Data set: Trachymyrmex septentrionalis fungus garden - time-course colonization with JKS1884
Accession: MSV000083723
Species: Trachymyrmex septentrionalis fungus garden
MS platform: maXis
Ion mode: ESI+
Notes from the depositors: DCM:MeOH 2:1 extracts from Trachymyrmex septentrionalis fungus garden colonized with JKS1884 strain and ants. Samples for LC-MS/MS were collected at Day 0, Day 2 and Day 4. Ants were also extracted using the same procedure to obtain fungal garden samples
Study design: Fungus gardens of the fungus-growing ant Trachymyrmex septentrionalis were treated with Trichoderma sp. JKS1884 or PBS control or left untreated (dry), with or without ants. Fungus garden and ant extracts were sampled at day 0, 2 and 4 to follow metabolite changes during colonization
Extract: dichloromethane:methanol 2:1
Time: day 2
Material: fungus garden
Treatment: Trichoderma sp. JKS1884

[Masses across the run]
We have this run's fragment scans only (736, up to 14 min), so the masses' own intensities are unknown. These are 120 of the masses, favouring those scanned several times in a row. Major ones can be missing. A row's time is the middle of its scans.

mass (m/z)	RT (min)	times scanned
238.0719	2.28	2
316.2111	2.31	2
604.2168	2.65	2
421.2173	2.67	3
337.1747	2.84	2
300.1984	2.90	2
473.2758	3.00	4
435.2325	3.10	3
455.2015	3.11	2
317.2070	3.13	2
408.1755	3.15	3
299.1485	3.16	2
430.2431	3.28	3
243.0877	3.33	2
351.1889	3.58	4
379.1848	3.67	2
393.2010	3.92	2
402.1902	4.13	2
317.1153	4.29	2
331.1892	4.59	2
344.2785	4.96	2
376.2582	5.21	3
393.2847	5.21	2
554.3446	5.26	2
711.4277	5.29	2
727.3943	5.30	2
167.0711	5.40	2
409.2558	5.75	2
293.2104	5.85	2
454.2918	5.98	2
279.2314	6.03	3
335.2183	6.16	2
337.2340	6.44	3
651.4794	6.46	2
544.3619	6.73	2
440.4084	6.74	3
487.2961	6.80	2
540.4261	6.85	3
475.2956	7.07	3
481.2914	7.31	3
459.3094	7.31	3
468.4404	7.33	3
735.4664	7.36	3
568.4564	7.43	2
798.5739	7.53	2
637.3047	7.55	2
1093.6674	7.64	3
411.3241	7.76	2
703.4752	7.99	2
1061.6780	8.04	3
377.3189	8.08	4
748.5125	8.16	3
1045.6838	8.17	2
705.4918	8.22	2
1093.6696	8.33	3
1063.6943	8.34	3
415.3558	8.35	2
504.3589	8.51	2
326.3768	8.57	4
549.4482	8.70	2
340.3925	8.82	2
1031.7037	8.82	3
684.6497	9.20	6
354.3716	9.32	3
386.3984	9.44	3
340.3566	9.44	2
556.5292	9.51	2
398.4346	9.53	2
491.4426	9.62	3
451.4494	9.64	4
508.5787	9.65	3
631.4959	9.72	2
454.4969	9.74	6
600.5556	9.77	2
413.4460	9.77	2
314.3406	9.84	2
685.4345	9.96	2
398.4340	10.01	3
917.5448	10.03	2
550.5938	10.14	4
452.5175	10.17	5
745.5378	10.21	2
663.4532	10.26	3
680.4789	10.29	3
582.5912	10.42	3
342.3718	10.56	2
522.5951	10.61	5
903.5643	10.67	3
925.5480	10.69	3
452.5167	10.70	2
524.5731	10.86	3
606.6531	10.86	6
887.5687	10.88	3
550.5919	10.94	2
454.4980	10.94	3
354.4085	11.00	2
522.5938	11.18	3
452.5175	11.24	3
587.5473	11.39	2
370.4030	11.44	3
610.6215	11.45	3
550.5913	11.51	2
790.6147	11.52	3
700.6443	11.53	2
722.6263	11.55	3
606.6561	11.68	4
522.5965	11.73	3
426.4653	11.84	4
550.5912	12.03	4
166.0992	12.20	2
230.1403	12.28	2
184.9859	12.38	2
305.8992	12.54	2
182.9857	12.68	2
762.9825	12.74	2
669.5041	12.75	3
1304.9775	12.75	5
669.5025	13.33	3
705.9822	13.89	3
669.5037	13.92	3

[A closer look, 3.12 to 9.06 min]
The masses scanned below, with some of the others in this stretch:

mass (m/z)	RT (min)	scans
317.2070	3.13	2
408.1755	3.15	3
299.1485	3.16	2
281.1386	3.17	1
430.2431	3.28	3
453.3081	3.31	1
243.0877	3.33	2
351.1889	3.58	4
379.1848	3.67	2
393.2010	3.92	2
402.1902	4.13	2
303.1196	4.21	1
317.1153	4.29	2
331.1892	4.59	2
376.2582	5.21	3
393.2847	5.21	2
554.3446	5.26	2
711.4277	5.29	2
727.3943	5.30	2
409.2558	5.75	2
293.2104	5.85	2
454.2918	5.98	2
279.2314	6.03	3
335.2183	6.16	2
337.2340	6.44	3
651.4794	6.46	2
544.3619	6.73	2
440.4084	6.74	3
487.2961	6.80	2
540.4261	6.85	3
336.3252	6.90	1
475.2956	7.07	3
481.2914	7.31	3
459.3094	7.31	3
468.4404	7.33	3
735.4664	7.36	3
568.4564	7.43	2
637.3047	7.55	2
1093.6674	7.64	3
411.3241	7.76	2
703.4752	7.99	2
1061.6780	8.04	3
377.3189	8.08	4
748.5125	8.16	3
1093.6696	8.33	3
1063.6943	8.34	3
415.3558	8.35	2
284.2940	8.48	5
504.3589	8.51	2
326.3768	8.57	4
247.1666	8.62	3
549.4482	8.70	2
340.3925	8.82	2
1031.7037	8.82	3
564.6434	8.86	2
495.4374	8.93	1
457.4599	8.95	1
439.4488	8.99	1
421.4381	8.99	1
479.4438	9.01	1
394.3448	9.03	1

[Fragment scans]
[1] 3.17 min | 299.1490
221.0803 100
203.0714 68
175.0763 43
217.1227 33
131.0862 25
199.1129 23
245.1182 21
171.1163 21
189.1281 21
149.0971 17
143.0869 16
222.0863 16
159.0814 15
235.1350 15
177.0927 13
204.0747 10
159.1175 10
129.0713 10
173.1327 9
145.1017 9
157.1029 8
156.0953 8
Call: Neutral formula C15H22O6 ([M+H]+); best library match Hydroheptilidic-acid, SMILES CC(C)C1CCC2(O)COC(=O)C2C1C=C(CO)C(=O)O. Belongs to Prenol lipids.
Assigned peaks:
  129.0713 = C10H9+
  131.0862 = C10H11+ (C5H12O6 lost)
  143.0869 = C11H11+
  145.1017 = C11H13+ (C4H10O6 lost)
  149.0971 = C10H13O+ (C5H10O5 lost)
  157.1029 = C12H13+
  159.0814 = C11H11O+
  173.1327 = C13H17+ (C2H6O6 lost)
  177.0927 = C11H13O2+ (C4H10O4 lost)
  189.1281 = C13H17O+ (C2H6O5 lost)
  199.1129 = C14H15O+
  203.0714 = C12H11O3+
  217.1227 = C14H17O2+
  235.1350 = C14H19O3+ (CH2O2 + H2O lost)
  245.1182 = C15H17O3+ (3 H2O lost)

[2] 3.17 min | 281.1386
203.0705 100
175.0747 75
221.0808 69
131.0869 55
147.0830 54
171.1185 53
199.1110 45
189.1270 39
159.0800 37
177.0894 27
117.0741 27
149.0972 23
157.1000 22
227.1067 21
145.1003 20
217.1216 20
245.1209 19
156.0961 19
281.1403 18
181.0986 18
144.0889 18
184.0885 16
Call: Comes out with scan 1, and the two masses fit one molecule, C15H22O6, as [M+H]+ there and [M+H-H2O]+ here. The ion is then C15H21O5+.

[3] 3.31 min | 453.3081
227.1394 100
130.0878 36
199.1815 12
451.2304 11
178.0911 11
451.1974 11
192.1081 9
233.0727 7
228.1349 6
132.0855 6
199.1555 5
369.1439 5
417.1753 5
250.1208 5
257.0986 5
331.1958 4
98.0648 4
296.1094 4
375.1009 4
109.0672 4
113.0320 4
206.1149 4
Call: Best ion formula, uncertain: C23H41N4O5+. A better scan would help confirm this. (p = 0.62).
Assigned peaks:
  130.0878 = C6H12NO2+
  199.1555 = C9H19N4O+
  199.1815 = C11H23N2O+
  227.1394 = C11H19N2O3+
  228.1349 = C10H18N3O3+
  233.0727 = C15H9N2O+
  250.1208 = C12H16N3O3+

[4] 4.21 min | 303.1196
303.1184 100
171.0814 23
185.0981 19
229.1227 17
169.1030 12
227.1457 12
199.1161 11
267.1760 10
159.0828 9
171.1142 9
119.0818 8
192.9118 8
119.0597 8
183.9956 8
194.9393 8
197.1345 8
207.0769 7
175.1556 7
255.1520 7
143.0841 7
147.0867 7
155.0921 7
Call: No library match. Formula: undetermined. Low-mass fragments fit 169.1030 C13H13+, 119.0818 C4H11N2O2+.

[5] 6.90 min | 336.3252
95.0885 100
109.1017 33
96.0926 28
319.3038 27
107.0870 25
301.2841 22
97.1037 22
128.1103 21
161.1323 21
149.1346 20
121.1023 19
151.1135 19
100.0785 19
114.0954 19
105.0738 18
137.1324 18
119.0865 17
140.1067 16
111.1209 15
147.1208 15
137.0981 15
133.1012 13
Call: Ion formula C22H42NO+; adduct and structure open. Much of the strong signal is not assigned to this ion.

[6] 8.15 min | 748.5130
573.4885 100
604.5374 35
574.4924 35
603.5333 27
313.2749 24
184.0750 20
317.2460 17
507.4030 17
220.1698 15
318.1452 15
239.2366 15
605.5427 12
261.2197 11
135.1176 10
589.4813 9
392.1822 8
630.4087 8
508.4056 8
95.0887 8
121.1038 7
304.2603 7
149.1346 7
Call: Likely formula C39H74NO10P ([M+H]+, ion C39H75NO10P+). (p = 0.78). Likely class: Glycerophospholipids.
Assigned peaks:
  135.1176 = C10H15+
  184.0750 = C5H15NO4P+
  220.1698 = C14H22NO+
  239.2366 = C16H31O+
  313.2749 = C19H37O3+
  573.4885 = C37H65O4+
  589.4813 = C37H66O3P+

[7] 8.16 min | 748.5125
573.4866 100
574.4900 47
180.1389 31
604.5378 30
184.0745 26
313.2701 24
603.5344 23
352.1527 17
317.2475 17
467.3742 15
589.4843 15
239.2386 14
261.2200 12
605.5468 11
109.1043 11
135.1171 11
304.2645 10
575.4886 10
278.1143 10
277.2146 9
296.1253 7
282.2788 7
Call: Best ion formula, uncertain: C39H75NO10P+.

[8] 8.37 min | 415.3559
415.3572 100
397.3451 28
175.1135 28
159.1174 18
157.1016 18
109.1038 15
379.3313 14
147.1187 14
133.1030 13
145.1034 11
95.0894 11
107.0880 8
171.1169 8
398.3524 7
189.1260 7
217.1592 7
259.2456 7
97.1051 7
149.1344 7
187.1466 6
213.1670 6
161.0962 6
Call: Ion formula C28H47O2+; adduct and structure open. A better scan would help confirm this.

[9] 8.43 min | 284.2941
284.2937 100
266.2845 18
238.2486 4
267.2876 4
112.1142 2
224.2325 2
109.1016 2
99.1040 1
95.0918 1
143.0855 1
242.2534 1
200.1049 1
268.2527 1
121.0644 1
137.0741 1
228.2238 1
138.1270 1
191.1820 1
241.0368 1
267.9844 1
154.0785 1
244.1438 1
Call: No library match. Formula candidates: C18H38NO+ 0.88. Top candidate: [M+H]+ of C18H37NO. If C18H38NO+: fragments: 266.2845 C18H36N+, 109.1016 C8H13+. Precursor loses H2O to 266.2845.

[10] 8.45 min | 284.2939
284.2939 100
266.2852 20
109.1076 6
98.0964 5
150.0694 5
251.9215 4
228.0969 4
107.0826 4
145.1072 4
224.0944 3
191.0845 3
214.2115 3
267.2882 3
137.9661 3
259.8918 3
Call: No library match. Formula candidates: C18H38NO+ 0.64. Top candidate: [M+H]+ of C18H37NO. If C18H38NO+: fragment formulas: 266.2852 C18H36N+, 98.0964 C6H12N+. Precursor loses H2O to 266.2852.

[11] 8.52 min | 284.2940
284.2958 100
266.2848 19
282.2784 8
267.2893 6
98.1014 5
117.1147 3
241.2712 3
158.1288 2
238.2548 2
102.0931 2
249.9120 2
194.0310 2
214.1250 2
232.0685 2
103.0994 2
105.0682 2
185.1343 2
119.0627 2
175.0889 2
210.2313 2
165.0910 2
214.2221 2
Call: Likely formula C18H37NO ([M+H]+, ion C18H38NO+).

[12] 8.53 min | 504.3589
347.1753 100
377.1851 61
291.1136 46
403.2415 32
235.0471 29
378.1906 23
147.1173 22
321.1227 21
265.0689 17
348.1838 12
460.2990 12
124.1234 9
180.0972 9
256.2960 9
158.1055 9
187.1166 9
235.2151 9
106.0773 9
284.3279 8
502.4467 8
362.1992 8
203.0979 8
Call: Best ion formula, uncertain: C30H51NO3P+.

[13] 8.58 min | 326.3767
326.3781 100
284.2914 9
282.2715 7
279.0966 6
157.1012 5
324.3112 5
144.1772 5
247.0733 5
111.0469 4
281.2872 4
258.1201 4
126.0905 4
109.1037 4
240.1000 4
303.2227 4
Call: Best ion formula, uncertain: C22H48N+. A better scan would help confirm this.

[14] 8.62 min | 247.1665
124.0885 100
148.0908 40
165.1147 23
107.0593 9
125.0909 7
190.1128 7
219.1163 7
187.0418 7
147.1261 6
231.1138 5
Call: Ion formula C12H19N6+; adduct and structure open. A better scan would help confirm this. (p = 0.97).
Assigned peaks:
  124.0885 = C6H10N3+ (C6H9N3 lost)
  165.1147 = C8H13N4+ (C4H6N2 lost)

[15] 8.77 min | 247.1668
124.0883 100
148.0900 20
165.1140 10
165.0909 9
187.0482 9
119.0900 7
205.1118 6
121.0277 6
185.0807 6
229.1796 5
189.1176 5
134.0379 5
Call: Best ion formula, uncertain: C12H19N6+. A better scan would help confirm this. (p = 0.86).
Assigned peaks:
  124.0883 = C6H10N3+ (C6H9N3 lost)
  165.1140 = C8H13N4+ (C4H6N2 lost)

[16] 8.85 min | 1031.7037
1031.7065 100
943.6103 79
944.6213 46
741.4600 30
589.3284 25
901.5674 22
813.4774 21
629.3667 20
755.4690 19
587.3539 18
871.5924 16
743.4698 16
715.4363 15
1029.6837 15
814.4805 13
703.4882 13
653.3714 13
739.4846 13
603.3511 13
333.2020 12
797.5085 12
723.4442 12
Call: Best ion formula, uncertain: C61H101NaO9P+. This ion alone may not settle the call.

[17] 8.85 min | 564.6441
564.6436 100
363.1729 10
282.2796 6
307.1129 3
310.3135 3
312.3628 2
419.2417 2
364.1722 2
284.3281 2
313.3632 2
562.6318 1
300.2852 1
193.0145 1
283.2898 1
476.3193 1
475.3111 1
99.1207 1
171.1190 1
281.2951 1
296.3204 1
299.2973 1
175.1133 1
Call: Best ion formula, uncertain: C39H82N+. A better scan would help confirm this.

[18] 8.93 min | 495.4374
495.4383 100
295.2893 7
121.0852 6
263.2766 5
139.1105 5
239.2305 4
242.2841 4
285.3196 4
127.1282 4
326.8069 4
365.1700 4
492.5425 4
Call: Best ion formula, uncertain: C29H60NaO4+. This ion alone may not settle the call.

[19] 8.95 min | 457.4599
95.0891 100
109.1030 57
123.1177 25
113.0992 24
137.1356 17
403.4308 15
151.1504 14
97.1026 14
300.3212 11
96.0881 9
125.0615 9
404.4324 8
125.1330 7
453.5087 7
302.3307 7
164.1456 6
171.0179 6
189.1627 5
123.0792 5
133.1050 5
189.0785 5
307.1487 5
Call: Likely formula C29H60O3 ([M+H]+, ion C29H61O3+). Much of the strong signal is not assigned to this ion.

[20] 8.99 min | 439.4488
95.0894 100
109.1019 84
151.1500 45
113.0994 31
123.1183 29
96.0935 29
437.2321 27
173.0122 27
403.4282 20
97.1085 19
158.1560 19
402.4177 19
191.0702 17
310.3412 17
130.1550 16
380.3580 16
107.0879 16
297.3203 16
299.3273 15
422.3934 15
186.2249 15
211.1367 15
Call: Best ion formula, uncertain: C29H59O2+.

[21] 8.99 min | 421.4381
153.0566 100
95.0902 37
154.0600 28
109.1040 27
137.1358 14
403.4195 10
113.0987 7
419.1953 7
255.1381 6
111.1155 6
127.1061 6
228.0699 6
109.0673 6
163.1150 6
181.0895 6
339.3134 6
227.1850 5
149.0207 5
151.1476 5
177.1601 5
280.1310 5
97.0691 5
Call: Best ion formula, uncertain: C29H57O+. This ion alone may not settle the call. Much of the strong signal is not assigned to this ion.

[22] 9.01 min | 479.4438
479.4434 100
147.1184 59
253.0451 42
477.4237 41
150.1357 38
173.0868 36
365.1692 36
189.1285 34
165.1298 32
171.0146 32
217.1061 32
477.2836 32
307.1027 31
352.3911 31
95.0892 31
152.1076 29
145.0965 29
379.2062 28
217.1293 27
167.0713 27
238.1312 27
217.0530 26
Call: Appears at about the same time as scan 19, and together they fit one molecule, C29H60O3, as [M+H]+ there and [M+Na]+ here. So this ion is probably C29H60NaO3+.

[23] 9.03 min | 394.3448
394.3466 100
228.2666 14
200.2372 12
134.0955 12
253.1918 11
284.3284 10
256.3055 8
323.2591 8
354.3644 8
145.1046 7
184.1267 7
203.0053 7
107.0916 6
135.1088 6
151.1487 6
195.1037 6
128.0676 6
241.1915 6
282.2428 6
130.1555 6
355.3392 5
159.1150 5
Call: Best ion formula, uncertain: C28H44N+. A better scan would help confirm this.

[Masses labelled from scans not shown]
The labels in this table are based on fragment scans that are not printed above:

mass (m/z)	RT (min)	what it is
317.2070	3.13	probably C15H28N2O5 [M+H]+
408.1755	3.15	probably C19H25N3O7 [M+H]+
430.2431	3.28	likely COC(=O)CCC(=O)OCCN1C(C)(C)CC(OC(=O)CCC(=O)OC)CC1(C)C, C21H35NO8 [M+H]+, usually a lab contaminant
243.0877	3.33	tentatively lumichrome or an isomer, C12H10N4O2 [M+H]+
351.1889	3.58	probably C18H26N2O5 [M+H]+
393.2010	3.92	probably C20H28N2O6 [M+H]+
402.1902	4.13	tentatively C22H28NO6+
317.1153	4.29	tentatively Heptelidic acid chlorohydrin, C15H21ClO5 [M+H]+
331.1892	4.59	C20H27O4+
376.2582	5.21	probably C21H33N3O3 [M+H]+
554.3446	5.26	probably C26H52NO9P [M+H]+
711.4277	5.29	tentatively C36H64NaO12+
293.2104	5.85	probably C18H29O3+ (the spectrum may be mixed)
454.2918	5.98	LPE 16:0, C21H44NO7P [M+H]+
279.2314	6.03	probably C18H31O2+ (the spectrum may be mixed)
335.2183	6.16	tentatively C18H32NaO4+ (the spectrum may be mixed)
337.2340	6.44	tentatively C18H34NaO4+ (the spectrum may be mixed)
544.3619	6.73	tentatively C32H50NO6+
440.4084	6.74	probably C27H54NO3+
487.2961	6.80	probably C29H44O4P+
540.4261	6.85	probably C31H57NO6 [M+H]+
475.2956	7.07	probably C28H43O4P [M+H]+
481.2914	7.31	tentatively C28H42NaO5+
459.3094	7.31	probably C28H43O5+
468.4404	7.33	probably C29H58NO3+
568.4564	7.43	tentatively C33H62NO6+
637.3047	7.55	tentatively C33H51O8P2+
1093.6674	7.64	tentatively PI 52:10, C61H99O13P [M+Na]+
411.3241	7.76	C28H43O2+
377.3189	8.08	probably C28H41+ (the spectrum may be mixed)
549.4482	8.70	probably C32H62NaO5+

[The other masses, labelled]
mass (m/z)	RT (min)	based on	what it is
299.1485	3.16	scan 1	putatively Hydroheptilidic-acid, C15H22O6 [M+H]+
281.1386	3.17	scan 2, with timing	probably [M+H-H2O]+ of the molecule that gives 299.1485 (putatively Hydroheptilidic-acid)
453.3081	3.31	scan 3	tentatively C23H41N4O5+
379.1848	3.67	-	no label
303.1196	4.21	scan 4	no label
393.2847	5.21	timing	probably [M+NH4]+ of the molecule that gives 376.2582 (C21H33N3O3)
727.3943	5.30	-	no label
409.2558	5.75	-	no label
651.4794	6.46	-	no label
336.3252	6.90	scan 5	probably C22H42NO+ (the spectrum may be mixed)
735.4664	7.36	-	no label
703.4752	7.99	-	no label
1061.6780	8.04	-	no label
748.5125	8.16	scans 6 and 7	probably C39H74NO10P [M+H]+
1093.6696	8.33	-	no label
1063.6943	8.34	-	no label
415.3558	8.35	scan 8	probably C28H47O2+
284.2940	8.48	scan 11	probably C18H37NO [M+H]+
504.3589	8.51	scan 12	tentatively C30H51NO3P+
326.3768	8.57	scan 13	tentatively C22H48N+
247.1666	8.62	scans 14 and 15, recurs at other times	probably C12H19N6+ (perhaps background, or a peak's tail)
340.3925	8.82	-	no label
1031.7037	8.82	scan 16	tentatively C61H101NaO9P+
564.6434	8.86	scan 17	tentatively C39H82N+
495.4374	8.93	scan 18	tentatively C29H60NaO4+
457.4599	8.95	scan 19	probably C29H60O3 [M+H]+ (the spectrum may be mixed)
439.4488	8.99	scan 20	tentatively C29H59O2+
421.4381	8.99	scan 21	tentatively C29H57O+ (the spectrum may be mixed)
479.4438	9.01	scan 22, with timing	probably [M+Na]+ of the molecule that gives 457.4599 (C29H60O3)
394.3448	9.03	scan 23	tentatively C28H44N+

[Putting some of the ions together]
- At 3.16 min, 2 masses probably come from one molecule, putatively Hydroheptilidic-acid (C15H22O6): 299.1485 [M+H]+ and 281.1386 [M+H-H2O]+.
- At 5.21 min, 2 masses probably come from one molecule, C21H33N3O3: 376.2582 [M+H]+ and 393.2847 [M+NH4]+.
- At 8.95 min, 2 masses probably come from one molecule, C29H60O3: 457.4599 [M+H]+ and 479.4438 [M+Na]+.